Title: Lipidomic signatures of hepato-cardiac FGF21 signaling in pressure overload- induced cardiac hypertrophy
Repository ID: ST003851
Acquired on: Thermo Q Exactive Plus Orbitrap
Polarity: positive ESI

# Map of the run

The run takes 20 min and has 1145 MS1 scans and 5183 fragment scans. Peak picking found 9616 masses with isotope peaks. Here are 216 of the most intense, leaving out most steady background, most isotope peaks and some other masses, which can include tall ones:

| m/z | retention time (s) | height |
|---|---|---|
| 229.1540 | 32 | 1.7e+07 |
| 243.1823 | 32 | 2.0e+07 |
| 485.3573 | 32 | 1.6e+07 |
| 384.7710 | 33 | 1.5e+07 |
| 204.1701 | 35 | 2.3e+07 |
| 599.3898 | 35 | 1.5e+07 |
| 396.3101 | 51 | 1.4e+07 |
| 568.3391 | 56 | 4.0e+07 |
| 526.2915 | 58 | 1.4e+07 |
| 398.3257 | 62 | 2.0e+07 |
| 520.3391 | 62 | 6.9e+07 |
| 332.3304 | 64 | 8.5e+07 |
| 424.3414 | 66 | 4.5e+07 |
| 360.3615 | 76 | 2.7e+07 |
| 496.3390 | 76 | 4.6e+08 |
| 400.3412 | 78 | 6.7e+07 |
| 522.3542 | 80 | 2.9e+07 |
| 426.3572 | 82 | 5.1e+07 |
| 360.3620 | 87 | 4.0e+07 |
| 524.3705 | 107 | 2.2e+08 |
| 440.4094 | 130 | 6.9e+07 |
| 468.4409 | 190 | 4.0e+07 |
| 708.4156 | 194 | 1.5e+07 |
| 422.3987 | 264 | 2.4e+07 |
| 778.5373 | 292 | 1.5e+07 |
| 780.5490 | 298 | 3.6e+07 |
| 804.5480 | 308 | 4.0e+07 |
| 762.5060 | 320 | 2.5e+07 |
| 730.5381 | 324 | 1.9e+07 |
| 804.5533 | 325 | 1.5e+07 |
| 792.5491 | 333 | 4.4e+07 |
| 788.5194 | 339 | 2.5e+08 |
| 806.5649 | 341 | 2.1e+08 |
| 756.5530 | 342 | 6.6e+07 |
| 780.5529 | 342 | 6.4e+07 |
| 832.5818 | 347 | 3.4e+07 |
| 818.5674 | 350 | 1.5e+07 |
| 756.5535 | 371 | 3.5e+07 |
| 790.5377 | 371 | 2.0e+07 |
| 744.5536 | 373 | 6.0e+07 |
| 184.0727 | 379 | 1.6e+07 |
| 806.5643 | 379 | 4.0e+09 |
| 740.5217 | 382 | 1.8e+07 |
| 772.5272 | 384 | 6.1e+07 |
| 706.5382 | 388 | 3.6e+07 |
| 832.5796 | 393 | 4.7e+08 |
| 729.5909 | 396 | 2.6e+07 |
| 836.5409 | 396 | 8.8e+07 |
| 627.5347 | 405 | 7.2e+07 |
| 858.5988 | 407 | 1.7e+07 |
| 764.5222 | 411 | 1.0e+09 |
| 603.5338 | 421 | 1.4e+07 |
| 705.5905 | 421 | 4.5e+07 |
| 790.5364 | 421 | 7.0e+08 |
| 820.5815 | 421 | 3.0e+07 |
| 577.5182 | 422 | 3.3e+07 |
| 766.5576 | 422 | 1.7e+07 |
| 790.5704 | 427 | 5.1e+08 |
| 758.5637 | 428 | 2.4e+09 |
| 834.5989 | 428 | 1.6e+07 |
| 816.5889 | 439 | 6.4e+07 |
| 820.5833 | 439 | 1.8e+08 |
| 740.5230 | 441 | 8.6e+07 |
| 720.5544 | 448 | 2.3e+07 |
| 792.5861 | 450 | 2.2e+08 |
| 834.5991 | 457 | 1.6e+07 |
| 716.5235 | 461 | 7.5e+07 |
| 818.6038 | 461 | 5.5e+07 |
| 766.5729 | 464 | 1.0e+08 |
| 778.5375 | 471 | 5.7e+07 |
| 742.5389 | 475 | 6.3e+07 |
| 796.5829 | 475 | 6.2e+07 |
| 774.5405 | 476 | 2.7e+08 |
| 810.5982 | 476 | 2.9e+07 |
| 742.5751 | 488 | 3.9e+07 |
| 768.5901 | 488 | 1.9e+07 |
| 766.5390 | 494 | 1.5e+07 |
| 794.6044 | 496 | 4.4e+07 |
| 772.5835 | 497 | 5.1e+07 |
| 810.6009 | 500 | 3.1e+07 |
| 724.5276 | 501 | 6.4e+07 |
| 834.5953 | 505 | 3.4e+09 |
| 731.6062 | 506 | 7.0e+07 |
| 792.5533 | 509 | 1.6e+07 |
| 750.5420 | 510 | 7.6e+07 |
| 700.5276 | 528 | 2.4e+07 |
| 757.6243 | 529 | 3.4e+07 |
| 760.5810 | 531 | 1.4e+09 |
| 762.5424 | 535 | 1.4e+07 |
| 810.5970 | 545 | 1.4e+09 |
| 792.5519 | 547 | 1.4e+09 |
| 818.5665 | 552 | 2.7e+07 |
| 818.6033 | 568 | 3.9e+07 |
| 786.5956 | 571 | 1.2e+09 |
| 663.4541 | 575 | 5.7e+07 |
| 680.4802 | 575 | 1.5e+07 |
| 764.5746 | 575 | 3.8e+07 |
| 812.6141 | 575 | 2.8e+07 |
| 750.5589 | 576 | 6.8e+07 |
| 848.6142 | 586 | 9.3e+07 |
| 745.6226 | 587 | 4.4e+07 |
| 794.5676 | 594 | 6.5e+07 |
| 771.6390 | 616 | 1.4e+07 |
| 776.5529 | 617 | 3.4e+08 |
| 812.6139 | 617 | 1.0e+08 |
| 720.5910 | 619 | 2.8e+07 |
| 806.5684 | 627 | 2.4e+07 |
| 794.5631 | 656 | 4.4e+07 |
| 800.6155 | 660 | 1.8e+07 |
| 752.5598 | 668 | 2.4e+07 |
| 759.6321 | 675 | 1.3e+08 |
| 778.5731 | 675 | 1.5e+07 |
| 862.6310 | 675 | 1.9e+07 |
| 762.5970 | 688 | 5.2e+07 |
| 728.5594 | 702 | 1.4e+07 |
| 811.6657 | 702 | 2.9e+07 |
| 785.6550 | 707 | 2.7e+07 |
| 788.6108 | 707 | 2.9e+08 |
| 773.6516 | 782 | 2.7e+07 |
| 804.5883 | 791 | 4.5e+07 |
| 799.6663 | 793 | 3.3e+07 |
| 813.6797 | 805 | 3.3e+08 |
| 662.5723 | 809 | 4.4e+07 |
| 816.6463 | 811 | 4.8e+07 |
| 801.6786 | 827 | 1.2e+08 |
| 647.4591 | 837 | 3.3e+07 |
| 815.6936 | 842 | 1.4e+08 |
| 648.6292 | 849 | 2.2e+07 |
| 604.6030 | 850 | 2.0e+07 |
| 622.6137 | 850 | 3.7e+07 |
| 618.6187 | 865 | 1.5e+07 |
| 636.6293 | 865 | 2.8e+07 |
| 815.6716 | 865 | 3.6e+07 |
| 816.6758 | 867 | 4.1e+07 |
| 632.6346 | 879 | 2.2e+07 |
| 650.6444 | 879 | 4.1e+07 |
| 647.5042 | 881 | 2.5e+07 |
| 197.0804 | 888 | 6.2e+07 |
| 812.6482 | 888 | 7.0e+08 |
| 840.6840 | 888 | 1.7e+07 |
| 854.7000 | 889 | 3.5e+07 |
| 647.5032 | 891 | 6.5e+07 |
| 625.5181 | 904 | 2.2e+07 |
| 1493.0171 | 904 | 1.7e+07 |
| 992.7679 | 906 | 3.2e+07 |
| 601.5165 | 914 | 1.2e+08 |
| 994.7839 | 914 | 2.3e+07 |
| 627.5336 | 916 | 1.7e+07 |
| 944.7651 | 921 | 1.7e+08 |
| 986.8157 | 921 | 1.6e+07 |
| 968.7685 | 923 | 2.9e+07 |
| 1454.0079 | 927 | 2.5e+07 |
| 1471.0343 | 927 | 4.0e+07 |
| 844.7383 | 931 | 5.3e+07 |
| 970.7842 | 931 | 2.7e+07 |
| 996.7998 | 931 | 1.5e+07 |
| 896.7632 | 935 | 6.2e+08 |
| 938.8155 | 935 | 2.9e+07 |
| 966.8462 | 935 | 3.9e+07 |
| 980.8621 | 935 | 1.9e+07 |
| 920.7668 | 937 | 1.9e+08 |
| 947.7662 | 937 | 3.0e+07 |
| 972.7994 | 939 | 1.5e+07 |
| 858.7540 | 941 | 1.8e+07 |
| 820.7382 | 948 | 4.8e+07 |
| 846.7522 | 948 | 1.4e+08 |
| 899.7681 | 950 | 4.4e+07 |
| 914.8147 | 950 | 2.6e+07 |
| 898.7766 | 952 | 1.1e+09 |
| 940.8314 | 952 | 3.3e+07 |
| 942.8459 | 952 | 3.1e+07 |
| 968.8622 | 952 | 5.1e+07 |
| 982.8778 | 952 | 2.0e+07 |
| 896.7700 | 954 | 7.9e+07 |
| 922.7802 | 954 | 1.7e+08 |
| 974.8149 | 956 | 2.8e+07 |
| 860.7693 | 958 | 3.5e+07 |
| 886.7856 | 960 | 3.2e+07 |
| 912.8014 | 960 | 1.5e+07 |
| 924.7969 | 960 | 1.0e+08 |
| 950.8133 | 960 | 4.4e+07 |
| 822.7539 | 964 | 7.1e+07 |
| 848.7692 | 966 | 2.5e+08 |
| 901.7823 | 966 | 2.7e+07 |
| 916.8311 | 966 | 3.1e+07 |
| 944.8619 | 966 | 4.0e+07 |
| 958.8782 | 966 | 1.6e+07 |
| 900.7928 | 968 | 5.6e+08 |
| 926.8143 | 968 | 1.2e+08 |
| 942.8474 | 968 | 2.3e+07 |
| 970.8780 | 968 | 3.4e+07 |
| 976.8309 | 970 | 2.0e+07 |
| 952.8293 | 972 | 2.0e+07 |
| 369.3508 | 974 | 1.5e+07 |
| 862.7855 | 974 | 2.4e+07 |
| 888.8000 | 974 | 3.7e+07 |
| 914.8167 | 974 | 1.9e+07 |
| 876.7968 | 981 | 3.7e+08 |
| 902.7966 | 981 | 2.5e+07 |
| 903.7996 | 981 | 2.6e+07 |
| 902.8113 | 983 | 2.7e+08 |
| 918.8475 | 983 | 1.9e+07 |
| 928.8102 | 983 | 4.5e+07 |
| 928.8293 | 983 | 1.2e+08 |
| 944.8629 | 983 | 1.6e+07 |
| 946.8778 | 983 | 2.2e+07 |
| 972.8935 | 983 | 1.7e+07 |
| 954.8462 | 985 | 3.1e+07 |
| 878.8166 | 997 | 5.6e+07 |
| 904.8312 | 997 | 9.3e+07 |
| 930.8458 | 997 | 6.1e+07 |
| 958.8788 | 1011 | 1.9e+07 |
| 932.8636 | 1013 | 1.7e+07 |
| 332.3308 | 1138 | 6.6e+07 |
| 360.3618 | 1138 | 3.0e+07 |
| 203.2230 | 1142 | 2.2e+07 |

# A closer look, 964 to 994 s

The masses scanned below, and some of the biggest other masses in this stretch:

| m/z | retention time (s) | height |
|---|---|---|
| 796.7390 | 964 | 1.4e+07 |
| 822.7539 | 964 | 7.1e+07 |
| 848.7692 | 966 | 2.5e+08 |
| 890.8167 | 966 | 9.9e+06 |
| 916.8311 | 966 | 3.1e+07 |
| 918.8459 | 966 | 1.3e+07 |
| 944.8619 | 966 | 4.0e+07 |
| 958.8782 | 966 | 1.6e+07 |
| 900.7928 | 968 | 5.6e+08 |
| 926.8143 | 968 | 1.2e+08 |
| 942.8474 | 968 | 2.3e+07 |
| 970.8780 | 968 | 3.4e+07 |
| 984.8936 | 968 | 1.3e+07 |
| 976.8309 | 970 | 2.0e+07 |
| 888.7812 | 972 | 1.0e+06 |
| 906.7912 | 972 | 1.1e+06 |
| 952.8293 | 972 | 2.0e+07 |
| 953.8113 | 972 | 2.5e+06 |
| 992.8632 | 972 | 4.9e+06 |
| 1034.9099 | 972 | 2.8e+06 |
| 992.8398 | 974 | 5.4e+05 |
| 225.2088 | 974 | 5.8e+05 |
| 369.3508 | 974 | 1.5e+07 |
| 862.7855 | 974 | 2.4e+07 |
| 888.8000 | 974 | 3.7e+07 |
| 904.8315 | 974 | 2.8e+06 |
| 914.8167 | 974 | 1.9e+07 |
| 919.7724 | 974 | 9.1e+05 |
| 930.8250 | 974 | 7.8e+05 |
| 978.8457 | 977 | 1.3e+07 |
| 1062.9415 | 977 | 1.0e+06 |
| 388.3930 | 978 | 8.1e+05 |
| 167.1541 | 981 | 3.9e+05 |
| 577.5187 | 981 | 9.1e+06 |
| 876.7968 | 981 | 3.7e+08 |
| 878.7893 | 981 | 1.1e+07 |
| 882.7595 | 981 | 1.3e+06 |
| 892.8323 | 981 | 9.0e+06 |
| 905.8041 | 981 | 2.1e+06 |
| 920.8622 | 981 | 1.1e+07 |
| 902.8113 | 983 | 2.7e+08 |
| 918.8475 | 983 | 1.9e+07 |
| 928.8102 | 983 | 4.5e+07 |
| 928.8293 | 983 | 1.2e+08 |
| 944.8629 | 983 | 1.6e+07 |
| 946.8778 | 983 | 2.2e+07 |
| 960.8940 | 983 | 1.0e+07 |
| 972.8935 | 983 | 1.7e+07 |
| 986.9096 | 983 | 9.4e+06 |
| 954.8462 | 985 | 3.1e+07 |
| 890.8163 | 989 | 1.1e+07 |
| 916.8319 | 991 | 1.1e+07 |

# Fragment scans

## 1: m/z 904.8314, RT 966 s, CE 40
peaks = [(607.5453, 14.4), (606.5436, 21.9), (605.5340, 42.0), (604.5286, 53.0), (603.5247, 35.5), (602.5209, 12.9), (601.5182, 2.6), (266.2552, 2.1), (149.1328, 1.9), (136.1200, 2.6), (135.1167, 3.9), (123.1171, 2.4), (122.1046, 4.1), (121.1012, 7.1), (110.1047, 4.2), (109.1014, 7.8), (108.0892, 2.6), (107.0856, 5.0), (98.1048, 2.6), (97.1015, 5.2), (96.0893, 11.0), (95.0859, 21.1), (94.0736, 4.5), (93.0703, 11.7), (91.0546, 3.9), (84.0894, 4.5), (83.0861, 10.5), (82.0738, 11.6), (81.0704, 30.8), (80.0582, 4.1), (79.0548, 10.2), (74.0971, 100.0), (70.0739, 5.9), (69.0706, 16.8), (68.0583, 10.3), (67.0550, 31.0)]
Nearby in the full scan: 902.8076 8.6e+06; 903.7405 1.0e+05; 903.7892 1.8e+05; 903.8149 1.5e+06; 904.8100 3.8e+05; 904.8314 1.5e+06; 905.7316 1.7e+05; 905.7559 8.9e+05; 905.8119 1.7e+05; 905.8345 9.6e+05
Tentative composition C57H110NO6+. (p = 0.77).
Peak formulas, by exact mass:
67.0550 = C5H7+
69.0706 = C5H9+
79.0548 = C6H7+
81.0704 = C6H9+
83.0861 = C6H11+
93.0703 = C7H9+
95.0859 = C7H11+
97.1015 = C7H13+
107.0856 = C8H11+
109.1014 = C8H13+
121.1012 = C9H13+
603.5247 = C38H69NO4+•
604.5286 = C38H70NO4+
606.5436 = C38H72NO4+

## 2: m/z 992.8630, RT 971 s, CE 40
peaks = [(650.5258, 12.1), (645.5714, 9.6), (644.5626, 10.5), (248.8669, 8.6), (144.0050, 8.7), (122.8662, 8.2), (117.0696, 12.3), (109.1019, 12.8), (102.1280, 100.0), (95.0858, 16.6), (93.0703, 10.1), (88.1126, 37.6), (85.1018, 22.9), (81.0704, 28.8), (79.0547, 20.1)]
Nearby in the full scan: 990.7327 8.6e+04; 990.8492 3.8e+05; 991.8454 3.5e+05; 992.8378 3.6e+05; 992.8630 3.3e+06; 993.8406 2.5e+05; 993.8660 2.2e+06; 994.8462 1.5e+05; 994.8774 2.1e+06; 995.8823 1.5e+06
Tentative composition C62H115NNaO6+. This ion alone may not settle the call. (p = 0.85).
Peak formulas, by exact mass:
79.0547 = C6H7+
81.0704 = C6H9+
85.1018 = C6H13+
88.1126 = C5H14N+
93.0703 = C7H9+
95.0858 = C7H11+
102.1280 = C6H16N+
109.1019 = C8H13+
117.0696 = C9H9+
650.5258 = C41H71NaO4+•

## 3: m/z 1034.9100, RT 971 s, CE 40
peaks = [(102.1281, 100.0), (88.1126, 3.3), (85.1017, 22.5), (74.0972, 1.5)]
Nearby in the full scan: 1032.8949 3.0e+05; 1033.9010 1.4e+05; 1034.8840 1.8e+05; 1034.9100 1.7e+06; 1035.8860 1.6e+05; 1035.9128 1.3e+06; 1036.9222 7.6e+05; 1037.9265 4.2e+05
Tentative composition C67H120NO6+. (p = 0.80).
Peak formulas, by exact mass:
85.1017 = C6H13+

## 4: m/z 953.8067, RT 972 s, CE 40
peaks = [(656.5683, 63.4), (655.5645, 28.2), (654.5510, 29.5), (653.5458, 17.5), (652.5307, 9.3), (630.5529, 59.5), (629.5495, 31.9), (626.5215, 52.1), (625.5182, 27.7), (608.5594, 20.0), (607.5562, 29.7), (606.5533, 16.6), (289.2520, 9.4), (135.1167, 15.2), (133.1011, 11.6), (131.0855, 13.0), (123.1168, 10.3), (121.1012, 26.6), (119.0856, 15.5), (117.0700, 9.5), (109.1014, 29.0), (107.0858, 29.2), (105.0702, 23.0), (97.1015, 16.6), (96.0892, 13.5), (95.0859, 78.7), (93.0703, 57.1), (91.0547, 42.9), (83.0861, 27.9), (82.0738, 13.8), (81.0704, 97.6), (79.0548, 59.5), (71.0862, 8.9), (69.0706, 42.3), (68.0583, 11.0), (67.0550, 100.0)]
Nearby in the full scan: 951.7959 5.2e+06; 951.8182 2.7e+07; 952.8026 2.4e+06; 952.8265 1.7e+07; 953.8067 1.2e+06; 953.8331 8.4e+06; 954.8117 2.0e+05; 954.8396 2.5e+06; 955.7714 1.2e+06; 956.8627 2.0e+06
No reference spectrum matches. No formula scored well. Small ions: 135.1167 C10H15+, 133.1011 C10H13+, 131.0855 C10H11+, 123.1168 C9H15+, 121.1012 C9H13+, 119.0856 C9H11+, 117.0700 C9H9+, 109.1014 C8H13+, 107.0858 C8H11+, 105.0702 C8H9+, 97.1015 C7H13+, 95.0859 C7H11+, 93.0703 C7H9+, 91.0547 C7H7+, 83.0861 C6H11+, 81.0704 C6H9+, 79.0548 C6H7+, 71.0862 C5H11+, 69.0706 C5H9+, 67.0550 C5H7+. Possible markers: 91.0547 (benzyl or tropylium). The spectrum may be mixed.

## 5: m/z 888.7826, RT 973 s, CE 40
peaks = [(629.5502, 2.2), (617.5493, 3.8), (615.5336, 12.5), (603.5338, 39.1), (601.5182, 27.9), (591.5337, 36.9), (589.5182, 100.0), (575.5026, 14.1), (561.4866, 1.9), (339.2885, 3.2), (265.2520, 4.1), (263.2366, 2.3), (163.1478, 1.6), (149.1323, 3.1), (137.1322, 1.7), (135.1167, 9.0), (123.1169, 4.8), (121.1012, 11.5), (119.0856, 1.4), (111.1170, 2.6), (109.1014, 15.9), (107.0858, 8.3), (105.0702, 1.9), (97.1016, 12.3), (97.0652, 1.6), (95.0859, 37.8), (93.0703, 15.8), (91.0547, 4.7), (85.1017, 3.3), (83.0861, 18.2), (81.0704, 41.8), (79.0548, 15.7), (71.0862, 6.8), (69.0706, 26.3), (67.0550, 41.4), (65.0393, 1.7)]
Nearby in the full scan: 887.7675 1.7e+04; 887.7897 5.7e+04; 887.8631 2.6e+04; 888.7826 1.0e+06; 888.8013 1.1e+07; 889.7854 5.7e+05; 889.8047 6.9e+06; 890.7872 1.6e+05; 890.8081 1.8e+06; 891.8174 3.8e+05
Tentative composition C56H104NO6+. The selected precursor is its M+2 isotope peak. (p = 0.53) The spectrum may be mixed.

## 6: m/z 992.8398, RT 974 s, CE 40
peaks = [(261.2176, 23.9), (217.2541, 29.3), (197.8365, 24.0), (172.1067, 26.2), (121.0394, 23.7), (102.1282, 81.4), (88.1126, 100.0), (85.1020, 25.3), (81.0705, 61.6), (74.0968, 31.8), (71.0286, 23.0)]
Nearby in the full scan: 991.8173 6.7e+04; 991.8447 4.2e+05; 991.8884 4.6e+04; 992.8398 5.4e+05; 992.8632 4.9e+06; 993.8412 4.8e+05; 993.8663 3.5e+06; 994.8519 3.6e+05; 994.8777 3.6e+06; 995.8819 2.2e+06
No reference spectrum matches. No formula scored well. Small ions: 102.1282 C6H16N+, 88.1126 C5H14N+, 85.1020 C6H13+, 81.0705 C6H9+, 74.0968 C4H12N+. The spectrum may be mixed.

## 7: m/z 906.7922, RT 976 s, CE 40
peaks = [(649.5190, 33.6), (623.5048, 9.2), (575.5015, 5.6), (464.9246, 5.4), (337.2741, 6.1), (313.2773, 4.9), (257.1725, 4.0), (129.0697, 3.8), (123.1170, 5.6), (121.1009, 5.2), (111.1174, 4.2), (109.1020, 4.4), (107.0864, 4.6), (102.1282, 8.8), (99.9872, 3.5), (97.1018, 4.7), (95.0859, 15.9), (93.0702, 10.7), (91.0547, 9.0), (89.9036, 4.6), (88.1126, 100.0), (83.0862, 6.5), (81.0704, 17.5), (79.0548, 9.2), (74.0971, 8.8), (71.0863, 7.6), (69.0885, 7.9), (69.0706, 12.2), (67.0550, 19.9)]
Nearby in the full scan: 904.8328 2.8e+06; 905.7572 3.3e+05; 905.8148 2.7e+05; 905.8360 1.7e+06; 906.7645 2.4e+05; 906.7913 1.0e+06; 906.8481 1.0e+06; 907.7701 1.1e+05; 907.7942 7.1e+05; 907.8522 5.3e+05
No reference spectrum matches. No formula scored well. Small ions: 123.1170 C9H15+, 121.1009 C9H13+, 102.1282 C6H16N+, 95.0859 C7H11+, 93.0702 C7H9+, 91.0547 C7H7+, 88.1126 C5H14N+, 83.0862 C6H11+, 81.0704 C6H9+, 79.0548 C6H7+, 74.0971 C4H12N+, 71.0863 C5H11+, 69.0706 C5H9+, 67.0550 C5H7+. The spectrum may be mixed.

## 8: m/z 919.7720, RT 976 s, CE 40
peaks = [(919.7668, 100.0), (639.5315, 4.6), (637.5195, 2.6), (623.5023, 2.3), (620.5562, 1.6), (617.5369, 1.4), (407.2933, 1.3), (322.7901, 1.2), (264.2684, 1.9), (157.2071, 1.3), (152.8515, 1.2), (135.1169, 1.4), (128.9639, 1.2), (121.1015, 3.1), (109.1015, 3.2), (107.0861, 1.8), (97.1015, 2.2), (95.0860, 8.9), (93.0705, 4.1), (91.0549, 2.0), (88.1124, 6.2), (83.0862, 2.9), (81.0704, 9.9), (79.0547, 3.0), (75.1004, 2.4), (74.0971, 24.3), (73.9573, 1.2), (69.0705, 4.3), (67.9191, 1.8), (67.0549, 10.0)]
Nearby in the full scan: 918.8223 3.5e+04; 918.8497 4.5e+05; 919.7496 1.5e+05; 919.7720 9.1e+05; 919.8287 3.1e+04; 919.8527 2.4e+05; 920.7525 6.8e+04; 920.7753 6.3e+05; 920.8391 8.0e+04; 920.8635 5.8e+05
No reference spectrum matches. No formula scored well. Small ions: 135.1169 C10H15+, 121.1015 C9H13+, 109.1015 C8H13+, 107.0861 C8H11+, 97.1015 C7H13+, 95.0860 C7H11+, 93.0705 C7H9+, 91.0549 C7H7+, 88.1124 C5H14N+, 83.0862 C6H11+, 81.0704 C6H9+, 79.0547 C6H7+, 74.0971 C4H12N+, 69.0705 C5H9+, 67.0549 C5H7+.

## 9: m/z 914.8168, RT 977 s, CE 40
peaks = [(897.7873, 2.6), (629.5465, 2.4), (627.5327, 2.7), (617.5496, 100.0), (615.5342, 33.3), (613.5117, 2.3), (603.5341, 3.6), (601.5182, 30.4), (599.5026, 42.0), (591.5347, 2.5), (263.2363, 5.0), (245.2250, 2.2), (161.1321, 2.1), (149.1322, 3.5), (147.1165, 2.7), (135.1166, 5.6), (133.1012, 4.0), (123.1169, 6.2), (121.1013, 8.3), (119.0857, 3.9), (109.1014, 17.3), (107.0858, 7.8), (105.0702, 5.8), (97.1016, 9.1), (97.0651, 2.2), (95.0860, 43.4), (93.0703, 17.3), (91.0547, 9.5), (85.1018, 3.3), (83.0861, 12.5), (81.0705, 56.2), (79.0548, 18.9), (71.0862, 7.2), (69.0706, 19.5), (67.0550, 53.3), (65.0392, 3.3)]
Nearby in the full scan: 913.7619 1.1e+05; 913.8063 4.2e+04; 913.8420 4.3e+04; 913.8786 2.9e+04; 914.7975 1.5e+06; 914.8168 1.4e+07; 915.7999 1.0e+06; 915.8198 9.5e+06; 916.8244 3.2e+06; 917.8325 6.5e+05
[M+NH4]+ of TG 55:4, C58H104O6 (rule-based lipid annotation).
Peak formulas, by exact mass:
67.0550 = C5H7+
69.0706 = C5H9+
71.0862 = C5H11+
79.0548 = C6H7+
81.0705 = C6H9+
83.0861 = C6H11+
91.0547 = C7H7+
93.0703 = C7H9+
95.0860 = C7H11+
97.1016 = C7H13+
105.0702 = C8H9+
107.0858 = C8H11+
109.1014 = C8H13+
121.1013 = C9H13+
123.1169 = C9H15+
135.1166 = C10H15+
263.2363 = C18H31O+
599.5026 = C39H67O4+
601.5182 = C39H69O4+
615.5342 = C40H71O4+
617.5496 = C40H73O4+

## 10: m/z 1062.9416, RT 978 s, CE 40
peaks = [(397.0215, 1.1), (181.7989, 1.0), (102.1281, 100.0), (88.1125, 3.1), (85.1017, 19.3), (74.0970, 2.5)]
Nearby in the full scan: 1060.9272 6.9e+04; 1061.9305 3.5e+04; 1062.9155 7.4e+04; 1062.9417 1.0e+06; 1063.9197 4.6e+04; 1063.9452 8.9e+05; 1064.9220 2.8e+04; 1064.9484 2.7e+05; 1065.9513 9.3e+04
Tentative composition C69H124NO6+. (p = 0.79).
Peak formulas, by exact mass:
85.1017 = C6H13+

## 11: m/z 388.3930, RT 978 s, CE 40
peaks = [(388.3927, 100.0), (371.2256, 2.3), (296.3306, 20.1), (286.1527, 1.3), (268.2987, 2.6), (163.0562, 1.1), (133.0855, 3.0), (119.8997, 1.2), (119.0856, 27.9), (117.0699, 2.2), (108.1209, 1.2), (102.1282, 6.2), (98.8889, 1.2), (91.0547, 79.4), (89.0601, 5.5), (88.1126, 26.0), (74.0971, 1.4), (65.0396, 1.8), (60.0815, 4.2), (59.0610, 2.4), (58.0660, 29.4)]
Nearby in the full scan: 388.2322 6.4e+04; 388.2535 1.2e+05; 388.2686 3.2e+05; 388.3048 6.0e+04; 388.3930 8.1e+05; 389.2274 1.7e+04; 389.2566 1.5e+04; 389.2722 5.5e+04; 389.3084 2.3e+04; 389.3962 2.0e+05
[M]+ of C27H50N; probably N-Benzyldimethylstearyl ammonium, CCCCCCCCCCCCCCCCCC[N+](C)(C)Cc1ccccc1 or a near isomer. (p = 0.80). Likely class: Benzene and substituted derivatives.
Peak formulas, by exact mass:
58.0660 = C3H8N+
60.0815 = C3H10N+
88.1126 = C5H14N+
91.0547 = C7H7+
102.1282 = C6H16N+
119.0856 = C9H11+
296.3306 = C20H42N+ (C7H8 lost)
388.3927 = C27H50N+ precursor

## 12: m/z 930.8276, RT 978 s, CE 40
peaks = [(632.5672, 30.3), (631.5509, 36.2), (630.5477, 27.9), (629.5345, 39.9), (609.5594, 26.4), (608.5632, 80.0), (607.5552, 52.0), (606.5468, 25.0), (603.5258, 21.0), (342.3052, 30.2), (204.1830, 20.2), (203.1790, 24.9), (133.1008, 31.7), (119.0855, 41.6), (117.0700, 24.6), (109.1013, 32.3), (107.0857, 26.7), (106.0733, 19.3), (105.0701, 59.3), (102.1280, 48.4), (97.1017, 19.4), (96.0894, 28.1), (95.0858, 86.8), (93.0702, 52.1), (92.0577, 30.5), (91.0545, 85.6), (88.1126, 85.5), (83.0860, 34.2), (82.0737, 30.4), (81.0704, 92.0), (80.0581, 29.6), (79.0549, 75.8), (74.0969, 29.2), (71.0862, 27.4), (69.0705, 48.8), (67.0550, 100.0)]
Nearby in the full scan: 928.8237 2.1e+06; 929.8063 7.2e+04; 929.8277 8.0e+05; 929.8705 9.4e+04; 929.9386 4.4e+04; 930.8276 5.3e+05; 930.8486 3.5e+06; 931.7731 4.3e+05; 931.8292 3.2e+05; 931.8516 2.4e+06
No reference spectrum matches. No formula scored well. Small ions: 133.1008 C10H13+, 119.0855 C9H11+, 117.0700 C9H9+, 109.1013 C8H13+, 107.0857 C8H11+, 105.0701 C8H9+, 102.1280 C6H16N+, 97.1017 C7H13+, 95.0858 C7H11+, 93.0702 C7H9+, 91.0545 C7H7+, 88.1126 C5H14N+, 83.0860 C6H11+, 81.0704 C6H9+, 79.0549 C6H7+, 74.0969 C4H12N+, 71.0862 C5H11+, 69.0705 C5H9+, 67.0550 C5H7+. Possible markers: 91.0545 (benzyl or tropylium). The spectrum may be mixed.

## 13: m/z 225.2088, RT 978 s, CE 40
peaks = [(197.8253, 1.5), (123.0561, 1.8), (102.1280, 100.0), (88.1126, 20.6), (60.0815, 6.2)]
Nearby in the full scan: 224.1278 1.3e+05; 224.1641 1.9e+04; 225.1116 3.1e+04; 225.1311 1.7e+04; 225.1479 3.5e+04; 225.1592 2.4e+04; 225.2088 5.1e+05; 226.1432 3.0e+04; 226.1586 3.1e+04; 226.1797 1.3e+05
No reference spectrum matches. No formula scored well. Small ions: 102.1280 C6H16N+, 88.1126 C5H14N+, 60.0815 C3H10N+.

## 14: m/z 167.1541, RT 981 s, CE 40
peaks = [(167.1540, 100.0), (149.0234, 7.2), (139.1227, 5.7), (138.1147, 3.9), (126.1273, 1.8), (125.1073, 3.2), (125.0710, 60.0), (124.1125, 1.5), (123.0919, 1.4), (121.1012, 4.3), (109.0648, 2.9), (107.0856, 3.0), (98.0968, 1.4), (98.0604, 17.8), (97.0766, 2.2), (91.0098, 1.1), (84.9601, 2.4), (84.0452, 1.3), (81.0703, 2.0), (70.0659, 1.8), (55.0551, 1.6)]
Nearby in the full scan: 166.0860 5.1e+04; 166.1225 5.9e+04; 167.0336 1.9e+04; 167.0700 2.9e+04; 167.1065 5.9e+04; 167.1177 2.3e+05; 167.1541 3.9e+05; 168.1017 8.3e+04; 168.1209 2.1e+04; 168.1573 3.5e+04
Tentative composition C10H19N2+.

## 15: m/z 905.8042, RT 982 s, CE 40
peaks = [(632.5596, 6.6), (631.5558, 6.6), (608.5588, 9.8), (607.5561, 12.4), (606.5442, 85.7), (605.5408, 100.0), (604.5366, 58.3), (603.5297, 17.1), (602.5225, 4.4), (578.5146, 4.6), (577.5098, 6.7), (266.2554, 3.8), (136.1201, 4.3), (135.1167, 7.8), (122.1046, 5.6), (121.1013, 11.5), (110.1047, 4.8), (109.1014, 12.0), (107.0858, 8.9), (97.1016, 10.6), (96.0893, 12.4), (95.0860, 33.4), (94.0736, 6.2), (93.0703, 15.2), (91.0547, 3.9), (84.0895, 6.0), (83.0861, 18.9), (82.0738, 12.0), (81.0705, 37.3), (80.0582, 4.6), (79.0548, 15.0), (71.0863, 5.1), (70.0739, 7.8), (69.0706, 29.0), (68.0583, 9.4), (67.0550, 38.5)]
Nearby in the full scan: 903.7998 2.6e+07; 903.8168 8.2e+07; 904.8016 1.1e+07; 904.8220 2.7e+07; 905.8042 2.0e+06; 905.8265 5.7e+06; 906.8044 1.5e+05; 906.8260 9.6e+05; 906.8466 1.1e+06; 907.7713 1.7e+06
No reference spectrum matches. No formula scored well. Small ions: 135.1167 C10H15+, 121.1013 C9H13+, 109.1014 C8H13+, 107.0858 C8H11+, 97.1016 C7H13+, 95.0860 C7H11+, 93.0703 C7H9+, 83.0861 C6H11+, 81.0705 C6H9+, 79.0548 C6H7+, 71.0863 C5H11+, 69.0706 C5H9+, 67.0550 C5H7+. The spectrum may be mixed.

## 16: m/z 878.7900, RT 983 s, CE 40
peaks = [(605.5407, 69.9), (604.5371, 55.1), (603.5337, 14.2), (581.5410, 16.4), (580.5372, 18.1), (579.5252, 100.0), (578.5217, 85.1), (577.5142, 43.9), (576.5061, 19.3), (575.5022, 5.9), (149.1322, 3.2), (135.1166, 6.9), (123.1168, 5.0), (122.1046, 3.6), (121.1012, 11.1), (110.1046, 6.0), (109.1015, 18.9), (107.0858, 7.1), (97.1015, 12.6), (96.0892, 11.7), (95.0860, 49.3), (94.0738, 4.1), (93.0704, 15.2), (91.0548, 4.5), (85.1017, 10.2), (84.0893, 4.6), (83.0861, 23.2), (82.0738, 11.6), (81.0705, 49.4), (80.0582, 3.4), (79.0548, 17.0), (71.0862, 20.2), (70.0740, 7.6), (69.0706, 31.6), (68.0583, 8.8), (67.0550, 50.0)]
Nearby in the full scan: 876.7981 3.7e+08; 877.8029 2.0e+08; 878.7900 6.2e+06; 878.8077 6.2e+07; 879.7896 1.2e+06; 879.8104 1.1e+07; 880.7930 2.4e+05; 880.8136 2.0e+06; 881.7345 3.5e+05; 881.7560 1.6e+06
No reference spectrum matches. No formula scored well. Small ions: 135.1166 C10H15+, 123.1168 C9H15+, 121.1012 C9H13+, 109.1015 C8H13+, 107.0858 C8H11+, 97.1015 C7H13+, 95.0860 C7H11+, 93.0704 C7H9+, 85.1017 C6H13+, 83.0861 C6H11+, 81.0705 C6H9+, 79.0548 C6H7+, 71.0862 C5H11+, 69.0706 C5H9+, 67.0550 C5H7+. The spectrum may be mixed.

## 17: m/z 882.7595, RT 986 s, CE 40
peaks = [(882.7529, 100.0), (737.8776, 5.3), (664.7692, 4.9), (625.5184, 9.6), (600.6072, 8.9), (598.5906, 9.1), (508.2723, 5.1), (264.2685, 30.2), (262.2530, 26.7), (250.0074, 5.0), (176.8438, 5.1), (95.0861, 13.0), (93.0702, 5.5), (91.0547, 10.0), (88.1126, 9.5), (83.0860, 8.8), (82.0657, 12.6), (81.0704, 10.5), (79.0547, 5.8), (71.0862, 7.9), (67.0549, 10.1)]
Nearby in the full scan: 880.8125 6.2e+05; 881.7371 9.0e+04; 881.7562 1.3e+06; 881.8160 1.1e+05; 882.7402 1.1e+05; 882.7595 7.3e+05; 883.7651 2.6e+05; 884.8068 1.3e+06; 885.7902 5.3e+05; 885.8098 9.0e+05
Tentative composition C55H102NaO6+. The selected precursor is its M+1 isotope peak.

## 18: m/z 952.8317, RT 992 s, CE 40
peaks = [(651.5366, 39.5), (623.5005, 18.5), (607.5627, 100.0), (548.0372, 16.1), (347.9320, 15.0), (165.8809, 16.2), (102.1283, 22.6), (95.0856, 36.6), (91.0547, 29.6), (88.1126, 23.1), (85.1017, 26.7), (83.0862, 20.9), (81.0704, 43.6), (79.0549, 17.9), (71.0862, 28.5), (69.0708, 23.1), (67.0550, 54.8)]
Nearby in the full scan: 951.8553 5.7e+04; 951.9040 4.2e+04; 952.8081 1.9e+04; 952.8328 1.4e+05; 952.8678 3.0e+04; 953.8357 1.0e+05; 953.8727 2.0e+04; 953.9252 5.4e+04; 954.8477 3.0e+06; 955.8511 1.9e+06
Composition C61H110NO6+; not identified further. (p = 1.00). Likely class: Glycerolipids.
Peak formulas, by exact mass:
67.0550 = C5H7+
69.0708 = C5H9+
71.0862 = C5H11+
79.0549 = C6H7+
81.0704 = C6H9+
83.0862 = C6H11+
85.1017 = C6H13+
91.0547 = C7H7+
95.0856 = C7H11+
651.5366 = C43H71O4+

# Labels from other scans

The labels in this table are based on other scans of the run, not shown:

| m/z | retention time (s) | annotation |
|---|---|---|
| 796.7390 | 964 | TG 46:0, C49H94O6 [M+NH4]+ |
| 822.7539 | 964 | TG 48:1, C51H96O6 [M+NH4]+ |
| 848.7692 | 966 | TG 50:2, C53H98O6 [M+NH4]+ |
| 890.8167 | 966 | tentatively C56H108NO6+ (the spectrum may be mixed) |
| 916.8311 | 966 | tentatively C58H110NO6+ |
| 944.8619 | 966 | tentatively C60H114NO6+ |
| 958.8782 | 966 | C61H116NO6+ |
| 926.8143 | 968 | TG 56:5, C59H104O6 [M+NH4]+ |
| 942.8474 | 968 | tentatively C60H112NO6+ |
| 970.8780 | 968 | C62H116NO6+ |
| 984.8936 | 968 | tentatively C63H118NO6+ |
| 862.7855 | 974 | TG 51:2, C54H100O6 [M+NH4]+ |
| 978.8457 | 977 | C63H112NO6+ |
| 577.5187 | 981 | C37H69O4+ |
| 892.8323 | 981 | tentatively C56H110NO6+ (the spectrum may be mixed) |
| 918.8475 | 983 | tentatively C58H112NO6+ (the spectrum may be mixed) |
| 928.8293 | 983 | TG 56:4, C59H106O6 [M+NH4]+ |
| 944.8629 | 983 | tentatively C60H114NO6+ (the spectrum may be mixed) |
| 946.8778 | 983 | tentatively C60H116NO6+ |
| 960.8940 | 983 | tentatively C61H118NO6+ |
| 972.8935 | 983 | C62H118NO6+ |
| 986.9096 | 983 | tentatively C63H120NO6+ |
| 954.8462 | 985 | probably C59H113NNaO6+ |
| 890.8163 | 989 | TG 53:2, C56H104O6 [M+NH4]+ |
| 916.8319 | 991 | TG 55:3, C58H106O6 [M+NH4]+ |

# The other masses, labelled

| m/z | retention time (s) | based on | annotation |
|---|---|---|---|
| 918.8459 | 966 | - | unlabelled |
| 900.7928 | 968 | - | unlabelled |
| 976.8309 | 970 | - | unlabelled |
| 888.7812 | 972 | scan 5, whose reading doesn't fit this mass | unlabelled |
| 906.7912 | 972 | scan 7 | unlabelled |
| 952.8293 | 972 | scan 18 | C61H110NO6+ |
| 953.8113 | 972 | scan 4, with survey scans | probably an isotope peak of 950.8154 |
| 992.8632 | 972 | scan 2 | tentatively C62H115NNaO6+ |
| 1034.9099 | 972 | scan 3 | tentatively C67H120NO6+ |
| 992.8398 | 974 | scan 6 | unlabelled |
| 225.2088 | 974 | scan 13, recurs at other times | unlabelled (perhaps background, or a peak's tail) |
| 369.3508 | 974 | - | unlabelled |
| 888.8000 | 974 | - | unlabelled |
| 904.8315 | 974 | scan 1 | tentatively C57H110NO6+ |
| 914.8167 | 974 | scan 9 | TG 55:4, C58H104O6 [M+NH4]+ |
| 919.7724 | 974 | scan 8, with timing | probably [M+Na]+ of the molecule that gives 914.8167 (TG 55:4) |
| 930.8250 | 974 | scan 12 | unlabelled |
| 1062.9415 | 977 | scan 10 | tentatively C69H124NO6+ |
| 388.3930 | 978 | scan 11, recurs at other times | likely N-Benzyldimethylstearyl ammonium or an isomer, C27H50N [M]+, usually a lab contaminant (perhaps background, or a peak's tail) |
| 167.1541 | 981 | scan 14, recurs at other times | tentatively C10H19N2+ (perhaps background, or a peak's tail) |
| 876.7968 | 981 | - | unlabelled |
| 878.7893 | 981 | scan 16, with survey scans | probably an isotope peak of 876.7968 |
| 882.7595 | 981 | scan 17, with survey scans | probably an isotope peak of 881.7562 |
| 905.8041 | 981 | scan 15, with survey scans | probably an isotope peak of 902.8113 |
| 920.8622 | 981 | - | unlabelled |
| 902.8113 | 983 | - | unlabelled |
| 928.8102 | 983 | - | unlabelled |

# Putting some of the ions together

- At 974 s, 2 masses probably come from one molecule, TG 55:4 (C58H104O6): 914.8167 [M+NH4]+ and 919.7724 [M+Na]+.